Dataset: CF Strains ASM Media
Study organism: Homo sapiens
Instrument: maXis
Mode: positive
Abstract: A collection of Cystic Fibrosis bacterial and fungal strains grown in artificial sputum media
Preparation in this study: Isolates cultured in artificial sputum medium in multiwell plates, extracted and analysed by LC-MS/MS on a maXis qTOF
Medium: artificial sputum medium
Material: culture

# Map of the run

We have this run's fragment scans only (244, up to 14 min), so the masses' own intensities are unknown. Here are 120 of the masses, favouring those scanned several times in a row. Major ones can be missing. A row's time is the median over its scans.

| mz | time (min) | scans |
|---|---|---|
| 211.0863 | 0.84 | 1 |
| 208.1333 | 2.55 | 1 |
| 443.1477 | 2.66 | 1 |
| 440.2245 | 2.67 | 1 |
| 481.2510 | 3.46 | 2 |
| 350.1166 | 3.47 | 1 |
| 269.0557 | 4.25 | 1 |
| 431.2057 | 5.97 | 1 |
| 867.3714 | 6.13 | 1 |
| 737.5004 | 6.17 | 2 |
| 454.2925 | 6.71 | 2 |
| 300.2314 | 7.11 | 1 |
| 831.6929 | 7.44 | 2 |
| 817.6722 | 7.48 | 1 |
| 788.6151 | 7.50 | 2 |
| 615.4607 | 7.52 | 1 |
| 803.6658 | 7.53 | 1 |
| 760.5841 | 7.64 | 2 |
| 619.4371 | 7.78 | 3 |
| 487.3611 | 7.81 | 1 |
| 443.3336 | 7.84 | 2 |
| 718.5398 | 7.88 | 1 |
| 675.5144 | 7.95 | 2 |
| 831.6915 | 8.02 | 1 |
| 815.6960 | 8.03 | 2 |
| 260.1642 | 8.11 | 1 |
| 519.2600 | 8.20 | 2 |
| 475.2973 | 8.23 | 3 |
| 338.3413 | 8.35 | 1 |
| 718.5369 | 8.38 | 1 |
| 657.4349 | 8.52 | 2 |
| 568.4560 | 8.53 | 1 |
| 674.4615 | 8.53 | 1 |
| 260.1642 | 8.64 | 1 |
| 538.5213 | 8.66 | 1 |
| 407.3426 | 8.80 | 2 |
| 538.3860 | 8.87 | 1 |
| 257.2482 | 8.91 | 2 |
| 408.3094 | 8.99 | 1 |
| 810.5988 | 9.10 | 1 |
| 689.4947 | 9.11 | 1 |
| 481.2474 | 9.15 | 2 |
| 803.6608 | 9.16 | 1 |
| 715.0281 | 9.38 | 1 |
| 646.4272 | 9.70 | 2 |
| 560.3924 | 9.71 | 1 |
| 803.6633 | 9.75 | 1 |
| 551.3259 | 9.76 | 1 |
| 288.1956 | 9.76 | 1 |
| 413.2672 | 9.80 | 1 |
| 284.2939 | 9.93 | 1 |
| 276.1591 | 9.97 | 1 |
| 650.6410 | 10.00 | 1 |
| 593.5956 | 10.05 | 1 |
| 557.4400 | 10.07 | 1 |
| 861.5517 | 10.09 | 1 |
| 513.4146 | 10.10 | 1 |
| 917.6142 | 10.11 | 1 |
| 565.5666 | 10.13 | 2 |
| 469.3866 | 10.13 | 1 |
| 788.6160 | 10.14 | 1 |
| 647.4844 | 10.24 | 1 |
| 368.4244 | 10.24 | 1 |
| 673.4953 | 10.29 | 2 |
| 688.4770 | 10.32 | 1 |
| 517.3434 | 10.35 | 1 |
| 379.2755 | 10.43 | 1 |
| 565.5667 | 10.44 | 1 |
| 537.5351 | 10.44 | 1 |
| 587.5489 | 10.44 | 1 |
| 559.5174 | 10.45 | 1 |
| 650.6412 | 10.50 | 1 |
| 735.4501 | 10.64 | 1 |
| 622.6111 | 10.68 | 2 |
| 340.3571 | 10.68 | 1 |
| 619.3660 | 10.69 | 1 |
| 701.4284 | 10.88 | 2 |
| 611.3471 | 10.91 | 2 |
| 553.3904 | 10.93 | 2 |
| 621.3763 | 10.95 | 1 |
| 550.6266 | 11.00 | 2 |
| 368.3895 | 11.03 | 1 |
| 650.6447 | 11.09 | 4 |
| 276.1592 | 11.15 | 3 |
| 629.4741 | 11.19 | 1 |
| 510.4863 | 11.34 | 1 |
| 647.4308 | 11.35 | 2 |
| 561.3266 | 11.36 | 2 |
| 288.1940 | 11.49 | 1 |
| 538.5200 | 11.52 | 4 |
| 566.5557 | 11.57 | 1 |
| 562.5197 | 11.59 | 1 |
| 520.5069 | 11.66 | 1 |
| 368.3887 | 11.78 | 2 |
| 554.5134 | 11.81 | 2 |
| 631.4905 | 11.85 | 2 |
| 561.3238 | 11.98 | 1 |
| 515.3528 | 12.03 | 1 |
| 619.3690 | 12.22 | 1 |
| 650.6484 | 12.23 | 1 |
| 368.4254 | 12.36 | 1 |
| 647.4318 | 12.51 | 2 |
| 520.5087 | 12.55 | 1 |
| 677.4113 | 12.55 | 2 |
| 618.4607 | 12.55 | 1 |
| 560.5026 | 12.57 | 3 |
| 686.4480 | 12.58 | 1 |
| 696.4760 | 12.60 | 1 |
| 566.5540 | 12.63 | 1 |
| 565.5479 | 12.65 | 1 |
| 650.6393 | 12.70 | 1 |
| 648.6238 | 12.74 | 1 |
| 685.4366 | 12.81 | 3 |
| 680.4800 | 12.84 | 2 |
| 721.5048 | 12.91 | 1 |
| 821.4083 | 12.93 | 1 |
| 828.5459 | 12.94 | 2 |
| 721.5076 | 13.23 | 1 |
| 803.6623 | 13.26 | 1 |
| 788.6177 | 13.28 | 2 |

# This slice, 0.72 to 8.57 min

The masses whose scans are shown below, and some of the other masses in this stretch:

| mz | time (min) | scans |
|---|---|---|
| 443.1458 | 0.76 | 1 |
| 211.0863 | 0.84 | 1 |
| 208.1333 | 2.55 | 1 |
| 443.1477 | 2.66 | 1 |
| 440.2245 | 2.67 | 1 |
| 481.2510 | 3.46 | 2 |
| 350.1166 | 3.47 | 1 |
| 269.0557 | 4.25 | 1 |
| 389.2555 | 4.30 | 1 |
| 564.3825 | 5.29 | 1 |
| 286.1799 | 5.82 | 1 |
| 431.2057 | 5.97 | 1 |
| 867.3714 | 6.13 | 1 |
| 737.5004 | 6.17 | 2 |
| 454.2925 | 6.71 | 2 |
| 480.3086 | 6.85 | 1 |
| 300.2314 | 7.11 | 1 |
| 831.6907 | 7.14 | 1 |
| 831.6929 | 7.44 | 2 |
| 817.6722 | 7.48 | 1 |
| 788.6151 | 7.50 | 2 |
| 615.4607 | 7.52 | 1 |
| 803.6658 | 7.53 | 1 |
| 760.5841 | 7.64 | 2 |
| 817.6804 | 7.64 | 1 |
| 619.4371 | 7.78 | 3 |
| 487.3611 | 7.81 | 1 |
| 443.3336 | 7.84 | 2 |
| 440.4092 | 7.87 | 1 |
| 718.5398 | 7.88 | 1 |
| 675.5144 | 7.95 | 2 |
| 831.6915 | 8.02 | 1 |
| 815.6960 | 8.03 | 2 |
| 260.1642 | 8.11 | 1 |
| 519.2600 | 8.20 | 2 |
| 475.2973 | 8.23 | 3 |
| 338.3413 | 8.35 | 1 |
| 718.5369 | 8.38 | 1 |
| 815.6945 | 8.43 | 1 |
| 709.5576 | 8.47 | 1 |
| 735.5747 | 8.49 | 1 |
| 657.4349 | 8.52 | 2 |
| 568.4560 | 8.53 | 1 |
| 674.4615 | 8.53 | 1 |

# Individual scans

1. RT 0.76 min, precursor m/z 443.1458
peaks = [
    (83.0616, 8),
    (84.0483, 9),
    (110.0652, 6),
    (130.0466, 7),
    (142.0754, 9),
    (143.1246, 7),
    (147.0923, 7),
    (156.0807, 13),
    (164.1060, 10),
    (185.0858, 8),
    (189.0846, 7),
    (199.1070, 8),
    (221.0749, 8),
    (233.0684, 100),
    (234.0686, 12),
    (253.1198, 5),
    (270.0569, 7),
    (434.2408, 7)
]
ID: [2M+Na]+ of C13H10N2O; best candidate, uncertain: Pyocyanin, C[n+]1c2ccccc2nc2c([O-])cccc21. This ion alone may not settle the call. Estimated probability 0.63.
Annotated peaks: 83.0616: C4H7N2+ | 147.0923: C9H11N2+ | 156.0807: C11H10N+ | 233.0684: C13H10N2NaO+

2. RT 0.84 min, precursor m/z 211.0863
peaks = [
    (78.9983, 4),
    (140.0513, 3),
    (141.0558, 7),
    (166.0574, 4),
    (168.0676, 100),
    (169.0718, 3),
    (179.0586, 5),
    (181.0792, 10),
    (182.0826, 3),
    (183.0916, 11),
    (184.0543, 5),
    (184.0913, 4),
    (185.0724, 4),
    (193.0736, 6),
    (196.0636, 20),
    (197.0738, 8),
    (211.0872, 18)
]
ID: Appears at about the same time as scan 1, and together they fit one molecule, C13H10N2O, as [2M+Na]+ there and [M+H]+ here. The ion is then C13H11N2O+.
Annotated peaks: 183.0916: C12H11N2+ | 185.0724: C11H9N2O+ | 211.0872: C13H11N2O+ (precursor)
Chance of each structure: 19% Pyocyanin, C[n+]1c2ccccc2nc2c([O-])cccc21 as [M+H]+ | 11% 1-Methoxyphenazine, COc1cccc2nc3ccccc3nc12 as [M+H]+ | 10% C[n+]1c2ccccc2nc2cc(O)ccc21 as [M]+ | 60% none of these

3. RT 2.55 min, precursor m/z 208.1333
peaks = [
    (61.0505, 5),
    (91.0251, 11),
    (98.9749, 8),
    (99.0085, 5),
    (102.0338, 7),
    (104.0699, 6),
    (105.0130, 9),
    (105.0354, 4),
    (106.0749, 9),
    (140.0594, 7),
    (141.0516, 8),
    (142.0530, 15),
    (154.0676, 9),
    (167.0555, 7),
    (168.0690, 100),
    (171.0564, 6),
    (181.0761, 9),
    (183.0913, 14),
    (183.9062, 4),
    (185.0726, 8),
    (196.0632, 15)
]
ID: Best ion formula, uncertain: C12H18NO2+. This scan alone may not settle the call. Much of the strong signal is not assigned to this ion.

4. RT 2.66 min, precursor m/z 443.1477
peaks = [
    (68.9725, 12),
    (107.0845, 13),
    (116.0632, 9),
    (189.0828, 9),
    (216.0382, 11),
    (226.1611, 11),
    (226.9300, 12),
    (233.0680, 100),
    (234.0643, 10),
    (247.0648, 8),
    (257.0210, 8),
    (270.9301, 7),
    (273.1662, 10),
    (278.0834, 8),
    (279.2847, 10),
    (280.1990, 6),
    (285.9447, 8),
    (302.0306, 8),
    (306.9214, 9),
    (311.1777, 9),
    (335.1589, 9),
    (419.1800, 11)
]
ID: [2M+Na]+ of C13H10N2O, probably Pyocyanin, C[n+]1c2ccccc2nc2c([O-])cccc21. This ion alone may not settle the call. Estimated probability 0.71.
Annotated peaks: 233.0680: C13H10N2NaO+

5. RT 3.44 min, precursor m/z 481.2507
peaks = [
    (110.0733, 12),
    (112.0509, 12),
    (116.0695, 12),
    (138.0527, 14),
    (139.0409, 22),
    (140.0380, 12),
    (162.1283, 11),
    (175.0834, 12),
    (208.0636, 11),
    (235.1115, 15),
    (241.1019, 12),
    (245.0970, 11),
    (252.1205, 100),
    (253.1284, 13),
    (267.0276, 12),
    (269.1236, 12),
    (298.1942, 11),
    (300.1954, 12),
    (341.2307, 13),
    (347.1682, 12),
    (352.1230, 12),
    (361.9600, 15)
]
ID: Fragments with one fitting formula: 162.1283 C11H16N+, 116.0695 C5H10NO2+.

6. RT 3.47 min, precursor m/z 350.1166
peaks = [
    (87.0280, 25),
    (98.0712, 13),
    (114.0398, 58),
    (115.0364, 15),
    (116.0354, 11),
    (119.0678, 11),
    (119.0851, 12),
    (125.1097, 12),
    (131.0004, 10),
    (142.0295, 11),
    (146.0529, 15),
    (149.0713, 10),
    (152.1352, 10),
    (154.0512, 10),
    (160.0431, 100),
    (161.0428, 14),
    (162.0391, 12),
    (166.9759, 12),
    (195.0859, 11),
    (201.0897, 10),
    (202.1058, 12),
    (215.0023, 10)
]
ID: [M+H]+ of C16H19N3O4S; a weak lead is Ampicillin, CC1(C)SC2C(NC(=O)C(N)c3ccccc3)C(=O)N2C1C(=O)O or something close to it. Estimated probability 0.56.
Annotated peaks: 98.0712: C4H8N3+ | 116.0354: C4H6NO3+ | 119.0851: C9H11+ | 149.0713: C8H9N2O+ | 154.0512: C7H8NO3+ | 160.0431: C6H10NO2S+ | 161.0428: C10H9S+ | 202.1058: C9H16NO4+

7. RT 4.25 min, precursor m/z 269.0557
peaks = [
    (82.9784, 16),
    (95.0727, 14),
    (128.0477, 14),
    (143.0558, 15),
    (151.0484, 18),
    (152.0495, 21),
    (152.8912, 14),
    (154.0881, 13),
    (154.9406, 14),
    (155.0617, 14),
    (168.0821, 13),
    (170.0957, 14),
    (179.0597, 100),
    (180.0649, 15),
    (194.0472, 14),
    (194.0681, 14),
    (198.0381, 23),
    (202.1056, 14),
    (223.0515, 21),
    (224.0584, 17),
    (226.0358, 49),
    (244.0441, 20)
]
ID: [M+H]+ of C14H8N2O4; a weak lead is Phenazine-1,6-dicarboxylic acid, O=C(O)c1cccc2nc3c(C(=O)O)cccc3nc12 or something close to it.

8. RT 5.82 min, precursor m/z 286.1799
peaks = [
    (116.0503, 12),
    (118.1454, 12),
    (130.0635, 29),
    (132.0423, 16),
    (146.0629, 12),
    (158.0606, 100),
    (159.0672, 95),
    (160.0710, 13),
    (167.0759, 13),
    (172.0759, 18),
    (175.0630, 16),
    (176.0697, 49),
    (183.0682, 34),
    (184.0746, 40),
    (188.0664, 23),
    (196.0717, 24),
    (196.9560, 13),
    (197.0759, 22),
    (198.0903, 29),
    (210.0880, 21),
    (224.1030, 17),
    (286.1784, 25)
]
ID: Tentative formulas, best first: C18H24NO2+, score 0.79. If right, neutral C18H23NO2, [M+H]+. Under C18H24NO2+: fragments: 198.0903 C13H12NO+, 184.0746 C12H10NO+, 176.0697 C10H10NO2+, 172.0759 C11H10NO+, 158.0606 C10H8NO+, 116.0503 C8H6N+. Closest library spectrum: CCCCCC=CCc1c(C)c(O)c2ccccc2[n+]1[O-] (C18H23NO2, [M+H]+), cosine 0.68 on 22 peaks; too weak to name it.

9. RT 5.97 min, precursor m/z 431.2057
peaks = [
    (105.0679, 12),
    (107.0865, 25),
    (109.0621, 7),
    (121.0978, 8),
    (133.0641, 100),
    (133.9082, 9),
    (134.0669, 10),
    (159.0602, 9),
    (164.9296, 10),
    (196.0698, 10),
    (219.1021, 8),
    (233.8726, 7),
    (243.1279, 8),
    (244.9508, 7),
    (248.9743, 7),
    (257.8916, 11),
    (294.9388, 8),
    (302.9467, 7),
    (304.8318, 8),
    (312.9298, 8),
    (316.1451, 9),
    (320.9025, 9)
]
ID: Best ion formula, uncertain: C24H31O7+. Estimated probability 0.58.
Annotated peaks: 107.0865: C8H11+ | 133.0641: C9H9O+ | 219.1021: C13H15O3+

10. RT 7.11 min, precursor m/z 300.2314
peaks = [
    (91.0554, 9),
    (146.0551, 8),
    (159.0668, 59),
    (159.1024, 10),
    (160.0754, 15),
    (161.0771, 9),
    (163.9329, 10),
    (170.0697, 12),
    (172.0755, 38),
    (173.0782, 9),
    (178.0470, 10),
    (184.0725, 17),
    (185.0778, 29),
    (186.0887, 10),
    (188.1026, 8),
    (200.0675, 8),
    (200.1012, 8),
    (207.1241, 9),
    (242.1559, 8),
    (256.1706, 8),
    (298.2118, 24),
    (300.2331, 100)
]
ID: Best ion formula, uncertain: C20H30NO+. This scan alone may not settle the call.

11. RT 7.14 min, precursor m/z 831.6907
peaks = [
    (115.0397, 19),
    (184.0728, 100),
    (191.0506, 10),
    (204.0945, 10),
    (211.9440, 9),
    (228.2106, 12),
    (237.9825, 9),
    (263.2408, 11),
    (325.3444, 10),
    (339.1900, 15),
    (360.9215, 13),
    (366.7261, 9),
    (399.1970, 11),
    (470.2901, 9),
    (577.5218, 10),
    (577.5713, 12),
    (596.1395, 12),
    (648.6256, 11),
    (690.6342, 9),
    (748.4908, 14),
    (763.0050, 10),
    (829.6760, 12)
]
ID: Best ion formula, uncertain: C47H96N2O7P+.
Annotated peaks: 115.0397: C5H7O3+ | 184.0728: C5H15NO4P+ | 325.3444: C22H45O+ | 577.5218: C37H69O4+

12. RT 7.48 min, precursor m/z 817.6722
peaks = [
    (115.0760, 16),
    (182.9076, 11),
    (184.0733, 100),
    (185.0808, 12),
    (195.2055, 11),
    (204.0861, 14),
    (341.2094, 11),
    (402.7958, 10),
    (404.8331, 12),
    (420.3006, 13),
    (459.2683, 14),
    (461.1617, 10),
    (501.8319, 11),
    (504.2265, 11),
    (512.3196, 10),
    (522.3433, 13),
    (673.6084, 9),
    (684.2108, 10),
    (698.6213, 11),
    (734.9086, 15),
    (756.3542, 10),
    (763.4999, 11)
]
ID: A weak lead: PC O-38:2, C46H90NO7P, [M+NH4]+. This scan alone may not settle the call. Estimated probability 0.68.
Annotated peaks: 115.0760: C6H11O2+ | 184.0733: C5H15NO4P+ | 185.0808: C9H13O4+ | 698.6213: C42H85NO4P+

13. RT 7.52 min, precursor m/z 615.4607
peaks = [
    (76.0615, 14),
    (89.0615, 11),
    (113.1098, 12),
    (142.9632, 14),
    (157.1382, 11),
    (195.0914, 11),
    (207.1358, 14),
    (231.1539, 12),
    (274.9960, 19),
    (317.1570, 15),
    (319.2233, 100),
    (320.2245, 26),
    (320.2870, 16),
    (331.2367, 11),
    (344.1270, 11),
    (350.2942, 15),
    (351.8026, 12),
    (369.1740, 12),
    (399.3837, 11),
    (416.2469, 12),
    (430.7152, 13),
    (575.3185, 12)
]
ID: Best ion formula, uncertain: C36H64NaO6+. The call may need more than this one scan. Much of the strong signal is not assigned to this ion.

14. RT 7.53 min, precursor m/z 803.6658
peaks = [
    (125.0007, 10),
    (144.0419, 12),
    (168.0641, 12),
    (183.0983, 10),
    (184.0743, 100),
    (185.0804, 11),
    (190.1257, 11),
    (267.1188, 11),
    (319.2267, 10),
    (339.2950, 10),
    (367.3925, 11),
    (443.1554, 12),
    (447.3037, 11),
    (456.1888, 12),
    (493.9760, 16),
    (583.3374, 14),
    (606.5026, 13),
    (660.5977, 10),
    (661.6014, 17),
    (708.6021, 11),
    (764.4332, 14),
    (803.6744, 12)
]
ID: Best ion formula, uncertain: C45H92N2O7P+.
Annotated peaks: 125.0007: C2H6O4P+ | 144.0419: C2H11NO4P+ | 168.0641: C8H10NO3+ | 319.2267: C20H31O3+ | 367.3925: C25H51O+ | 708.6021: C43H83NO4P+

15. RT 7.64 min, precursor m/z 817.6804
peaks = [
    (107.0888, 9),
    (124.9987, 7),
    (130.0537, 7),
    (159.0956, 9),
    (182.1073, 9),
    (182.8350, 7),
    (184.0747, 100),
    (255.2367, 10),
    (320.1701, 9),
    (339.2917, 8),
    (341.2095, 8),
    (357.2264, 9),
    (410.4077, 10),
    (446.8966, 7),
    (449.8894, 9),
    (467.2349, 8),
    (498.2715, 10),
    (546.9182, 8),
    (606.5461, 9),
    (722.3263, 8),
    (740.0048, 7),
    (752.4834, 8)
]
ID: Best ion formula, uncertain: C46H94N2O7P+. Estimated probability 0.88.
Annotated peaks: 606.5461: C38H72NO4+

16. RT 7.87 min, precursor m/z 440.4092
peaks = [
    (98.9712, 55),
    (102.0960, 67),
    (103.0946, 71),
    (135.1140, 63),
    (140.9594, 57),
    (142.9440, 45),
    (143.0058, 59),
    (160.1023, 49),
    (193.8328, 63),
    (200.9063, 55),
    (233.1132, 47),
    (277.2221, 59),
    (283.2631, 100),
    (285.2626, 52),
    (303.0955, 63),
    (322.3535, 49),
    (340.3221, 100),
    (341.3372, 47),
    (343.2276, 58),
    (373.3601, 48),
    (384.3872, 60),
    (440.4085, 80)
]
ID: Best ion formula, uncertain: C27H54NO3+. Much of the strong signal is not assigned to this ion.

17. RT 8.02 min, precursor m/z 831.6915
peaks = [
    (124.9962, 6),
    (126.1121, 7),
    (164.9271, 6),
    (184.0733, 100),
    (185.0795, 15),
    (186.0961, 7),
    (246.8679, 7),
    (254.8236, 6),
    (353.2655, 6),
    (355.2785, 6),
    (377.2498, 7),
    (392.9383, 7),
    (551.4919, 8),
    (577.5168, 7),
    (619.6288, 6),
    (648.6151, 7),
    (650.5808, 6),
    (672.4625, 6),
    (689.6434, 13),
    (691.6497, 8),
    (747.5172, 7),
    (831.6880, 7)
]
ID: Likely formula C47H92NO7P ([M+NH4]+, ion C47H96N2O7P+). Estimated probability 0.74.
Annotated peaks: 184.0733: C5H15NO4P+ | 377.2498: C26H33O2+ | 650.5808: C37H81NO5P+ | 831.6880: C47H96N2O7P+ (precursor)

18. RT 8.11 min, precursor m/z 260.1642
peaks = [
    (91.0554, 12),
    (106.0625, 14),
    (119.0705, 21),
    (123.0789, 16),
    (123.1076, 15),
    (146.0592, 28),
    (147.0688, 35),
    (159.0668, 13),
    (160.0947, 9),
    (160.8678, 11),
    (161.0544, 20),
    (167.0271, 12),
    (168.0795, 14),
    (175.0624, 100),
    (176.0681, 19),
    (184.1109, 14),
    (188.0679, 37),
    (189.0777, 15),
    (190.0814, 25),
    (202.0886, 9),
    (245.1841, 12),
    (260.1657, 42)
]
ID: [M+H]+ of C16H21NO2; a weak lead is 2-heptyl-3-hydroxy-4(1H)-Quinolone, CCCCCCCc1nc2ccccc2c(O)c1O or something close to it. Estimated probability 0.57.
Annotated peaks: 91.0554: C7H7+ | 146.0592: C9H8NO+ | 184.1109: C13H14N+ | 260.1657: C16H22NO2+ (precursor)
Chance of each structure for C16H21NO2 [M+H]+: 43% 2-heptyl-3-hydroxy-4(1H)-Quinolone, CCCCCCCc1nc2ccccc2c(O)c1O | 57% none of these

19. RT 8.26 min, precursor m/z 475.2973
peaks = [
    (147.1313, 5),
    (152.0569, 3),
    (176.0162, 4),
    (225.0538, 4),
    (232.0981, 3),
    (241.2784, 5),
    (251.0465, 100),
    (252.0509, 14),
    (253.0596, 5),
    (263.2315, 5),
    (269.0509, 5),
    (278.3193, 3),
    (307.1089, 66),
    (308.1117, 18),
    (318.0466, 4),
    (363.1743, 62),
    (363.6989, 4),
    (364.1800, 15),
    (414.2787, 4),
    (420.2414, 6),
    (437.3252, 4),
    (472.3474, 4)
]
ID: [M+H]+ of C28H43O4P; best candidate, uncertain: bis(2,4-ditert-butylphenyl) hydrogen phosphate, CC(C)(C)c1ccc(OP(=O)(O)Oc2ccc(C(C)(C)C)cc2C(C)(C)C)c(C(C)(C)C)c1. Estimated probability 0.68.
Annotated peaks: 251.0465: C12H12O4P+ | 307.1089: C16H20O4P+ | 363.1743: C20H28O4P+
Chance of each structure for C28H43O4P [M+H]+: 68% bis(2,4-ditert-butylphenyl) hydrogen phosphate, CC(C)(C)c1ccc(OP(=O)(O)Oc2ccc(C(C)(C)C)cc2C(C)(C)C)c(C(C)(C)C)c1 | 32% none of these

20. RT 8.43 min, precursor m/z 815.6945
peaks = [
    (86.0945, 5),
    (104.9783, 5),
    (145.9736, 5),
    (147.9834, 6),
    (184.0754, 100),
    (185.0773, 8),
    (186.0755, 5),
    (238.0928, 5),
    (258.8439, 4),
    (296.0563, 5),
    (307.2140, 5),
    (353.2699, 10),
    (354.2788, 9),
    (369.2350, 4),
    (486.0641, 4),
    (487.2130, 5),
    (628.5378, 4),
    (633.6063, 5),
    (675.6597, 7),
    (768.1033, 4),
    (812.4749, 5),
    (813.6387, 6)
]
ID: Probably SM 42:1;O2, C47H95N2O6P, as [M+H]+. Estimated probability 0.74.
Annotated peaks: 184.0754: C12H10NO+

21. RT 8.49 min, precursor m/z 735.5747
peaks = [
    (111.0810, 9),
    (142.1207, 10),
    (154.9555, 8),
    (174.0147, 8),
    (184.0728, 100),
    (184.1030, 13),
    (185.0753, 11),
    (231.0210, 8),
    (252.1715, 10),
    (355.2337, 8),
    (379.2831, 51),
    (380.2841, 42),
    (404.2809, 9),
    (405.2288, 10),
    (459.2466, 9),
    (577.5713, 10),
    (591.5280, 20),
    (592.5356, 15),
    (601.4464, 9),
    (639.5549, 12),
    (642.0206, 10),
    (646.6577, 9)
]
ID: Unknown.

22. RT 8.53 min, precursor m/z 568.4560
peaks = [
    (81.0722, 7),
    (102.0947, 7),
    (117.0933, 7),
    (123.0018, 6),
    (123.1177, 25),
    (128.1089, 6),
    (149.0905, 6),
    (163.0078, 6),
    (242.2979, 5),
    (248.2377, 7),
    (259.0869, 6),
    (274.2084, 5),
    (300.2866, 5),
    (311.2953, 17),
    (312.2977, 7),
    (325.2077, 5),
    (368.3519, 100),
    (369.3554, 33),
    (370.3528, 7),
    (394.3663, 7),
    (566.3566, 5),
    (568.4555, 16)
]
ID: Best ion formula, uncertain: C33H62NO6+. This scan alone may not settle the call. Estimated probability 0.76.
Annotated peaks: 123.1177: C9H15+ | 248.2377: C17H30N+ | 311.2953: C20H39O2+ | 368.3519: C23H46NO2+ | 394.3663: C25H48NO2+ | 568.4555: C33H62NO6+ (precursor)

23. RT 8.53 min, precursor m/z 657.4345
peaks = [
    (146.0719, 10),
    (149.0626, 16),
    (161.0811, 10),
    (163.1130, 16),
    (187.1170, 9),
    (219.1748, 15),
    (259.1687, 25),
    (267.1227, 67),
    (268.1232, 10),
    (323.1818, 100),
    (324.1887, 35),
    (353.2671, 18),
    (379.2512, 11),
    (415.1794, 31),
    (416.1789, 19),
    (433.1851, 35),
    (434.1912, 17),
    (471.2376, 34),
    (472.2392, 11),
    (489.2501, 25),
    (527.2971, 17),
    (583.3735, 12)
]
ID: [M+H]+ of C39H60O8; best candidate, uncertain: CC(C)(C)c1cc(CCC(=O)OCC(CO)(CO)COC(=O)CCc2cc(C(C)(C)C)c(O)c(C(C)(C)C)c2)cc(C(C)(C)C)c1O. Estimated probability 0.60.
Annotated peaks: 161.0811: C7H13O4+ | 163.1130: C11H15O+ | 219.1748: C15H23O+ | 259.1687: C17H23O2+ | 267.1227: C14H19O5+ | 323.1818: C25H23+ | 353.2671: C21H37O4+ | 379.2512: C22H35O5+ | 433.1851: C23H29O8+ | 471.2376: C27H35O7+ | 489.2501: C27H37O8+ | 527.2971: C31H43O7+
Chance of each structure for C39H60O8 [M+H]+: 60% CC(C)(C)c1cc(CCC(=O)OCC(CO)(CO)COC(=O)CCc2cc(C(C)(C)C)c(O)c(C(C)(C)C)c2)cc(C(C)(C)C)c1O | 7% CC(C)(C)c1cc(CCC(=O)OCC(C)(COC(=O)CCc2cc(C(C)(C)C)c(O)c(C(C)(C)C)c2)C(O)O)cc(C(C)(C)C)c1O | 33% none of these

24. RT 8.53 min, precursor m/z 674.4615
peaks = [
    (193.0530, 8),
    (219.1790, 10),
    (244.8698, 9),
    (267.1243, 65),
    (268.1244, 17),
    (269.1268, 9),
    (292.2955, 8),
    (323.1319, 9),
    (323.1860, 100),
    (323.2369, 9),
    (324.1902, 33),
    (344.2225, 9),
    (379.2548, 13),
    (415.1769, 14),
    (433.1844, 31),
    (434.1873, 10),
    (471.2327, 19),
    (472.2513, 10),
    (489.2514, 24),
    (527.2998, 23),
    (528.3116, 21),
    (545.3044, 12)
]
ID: Elutes with scan 23, and the two masses fit one molecule, C39H60O8, as [M+H]+ there and [M+NH4]+ here. [M+NH4]+ of C39H60O8, probably CC(C)(C)c1cc(CCC(=O)OCC(CO)(CO)COC(=O)CCc2cc(C(C)(C)C)c(O)c(C(C)(C)C)c2)cc(C(C)(C)C)c1O. Estimated probability 0.74.
Annotated peaks: 267.1243: C14H19O5+ | 323.1860: C18H27O5+ | 323.2369: C23H31O+ | 344.2225: C21H30NO3+ | 433.1844: C23H29O8+ | 489.2514: C27H37O8+
Chance of each structure for C39H60O8 [M+NH4]+: 74% CC(C)(C)c1cc(CCC(=O)OCC(CO)(CO)COC(=O)CCc2cc(C(C)(C)C)c(O)c(C(C)(C)C)c2)cc(C(C)(C)C)c1O | 26% none of these

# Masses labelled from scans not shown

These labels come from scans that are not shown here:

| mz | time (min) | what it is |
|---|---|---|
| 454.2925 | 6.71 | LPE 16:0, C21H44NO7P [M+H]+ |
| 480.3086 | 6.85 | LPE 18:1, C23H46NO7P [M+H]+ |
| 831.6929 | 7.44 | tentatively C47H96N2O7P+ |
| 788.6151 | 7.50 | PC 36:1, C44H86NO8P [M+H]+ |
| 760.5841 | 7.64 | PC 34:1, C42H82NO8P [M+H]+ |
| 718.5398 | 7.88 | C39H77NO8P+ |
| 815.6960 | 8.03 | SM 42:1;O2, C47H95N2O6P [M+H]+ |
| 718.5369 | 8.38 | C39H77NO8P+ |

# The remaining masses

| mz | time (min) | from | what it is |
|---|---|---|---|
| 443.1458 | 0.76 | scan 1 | tentatively Pyocyanin, C13H10N2O [2M+Na]+ |
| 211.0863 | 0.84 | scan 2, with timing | probably [M+H]+ of the molecule that gives 443.1458 (tentatively Pyocyanin) |
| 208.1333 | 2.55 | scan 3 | tentatively C12H18NO2+ (the spectrum may be mixed) |
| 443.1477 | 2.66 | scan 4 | likely Pyocyanin, C13H10N2O [2M+Na]+ |
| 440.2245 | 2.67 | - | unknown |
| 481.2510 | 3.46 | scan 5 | unknown |
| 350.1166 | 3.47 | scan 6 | tentatively Ampicillin or an isomer, C16H19N3O4S [M+H]+ |
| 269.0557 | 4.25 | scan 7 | tentatively Phenazine-1,6-dicarboxylic acid or an isomer, C14H8N2O4 [M+H]+ |
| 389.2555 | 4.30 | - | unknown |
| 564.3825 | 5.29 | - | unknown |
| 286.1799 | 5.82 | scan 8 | unknown |
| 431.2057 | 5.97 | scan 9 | tentatively C24H31O7+ |
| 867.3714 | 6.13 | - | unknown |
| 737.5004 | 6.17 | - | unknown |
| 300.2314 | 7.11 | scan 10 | tentatively C20H30NO+ |
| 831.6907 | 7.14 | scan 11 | tentatively C47H96N2O7P+ |
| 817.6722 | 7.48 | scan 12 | tentatively PC O-38:2, C46H90NO7P [M+NH4]+ |
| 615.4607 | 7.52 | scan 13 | tentatively C36H64NaO6+ (the spectrum may be mixed) |
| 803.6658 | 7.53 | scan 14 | tentatively C45H92N2O7P+ |
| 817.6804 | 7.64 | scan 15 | tentatively C46H94N2O7P+ |
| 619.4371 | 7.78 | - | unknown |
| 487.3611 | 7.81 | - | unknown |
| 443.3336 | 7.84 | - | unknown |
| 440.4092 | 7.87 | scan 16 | tentatively C27H54NO3+ (the spectrum may be mixed) |
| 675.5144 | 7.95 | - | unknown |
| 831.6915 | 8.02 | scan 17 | probably C47H92NO7P [M+NH4]+ |
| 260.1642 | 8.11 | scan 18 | tentatively 2-heptyl-3-hydroxy-4(1H)-Quinolone or an isomer, C16H21NO2 [M+H]+ |
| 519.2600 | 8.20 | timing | probably [M+2Na-H]+ of the molecule that gives 475.2973 (C28H43O4P), usually a lab contaminant |
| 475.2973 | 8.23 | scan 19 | tentatively bis(2,4-ditert-butylphenyl) hydrogen phosphate, C28H43O4P [M+H]+, usually a lab contaminant |
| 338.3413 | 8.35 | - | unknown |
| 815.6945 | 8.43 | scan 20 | likely SM 42:1;O2, C47H95N2O6P [M+H]+ |
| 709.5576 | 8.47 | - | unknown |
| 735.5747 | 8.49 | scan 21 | unknown |
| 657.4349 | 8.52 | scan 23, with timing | probably [M+H]+ of the molecule that gives 674.4615 (C39H60O8), usually a lab contaminant |
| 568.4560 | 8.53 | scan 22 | tentatively C33H62NO6+ |
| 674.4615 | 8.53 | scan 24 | likely CC(C)(C)c1cc(CCC(=O)OCC(CO)(CO)COC(=O)CCc2cc(C(C)(C)C)c(O)c(C(C)(C)C)c2)cc(C(C)(C)C)c1O, C39H60O8 [M+NH4]+, usually a lab contaminant |

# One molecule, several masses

- At 0.76 min, 2 masses probably come from one molecule, tentatively Pyocyanin (C13H10N2O): 443.1458 [2M+Na]+ and 211.0863 [M+H]+.
- At 8.23 min, 2 masses probably come from one molecule, tentatively bis(2,4-ditert-butylphenyl) hydrogen phosphate (C28H43O4P), usually a lab contaminant: 475.2973 [M+H]+ and 519.2600 [M+2Na-H]+.
- At 8.53 min, 2 masses probably come from one molecule, likely CC(C)(C)c1cc(CCC(=O)OCC(CO)(CO)COC(=O)CCc2cc(C(C)(C)C)c(O)c(C(C)(C)C)c2)cc(C(C)(C)C)c1O (C39H60O8), usually a lab contaminant: 674.4615 [M+NH4]+ and 657.4349 [M+H]+.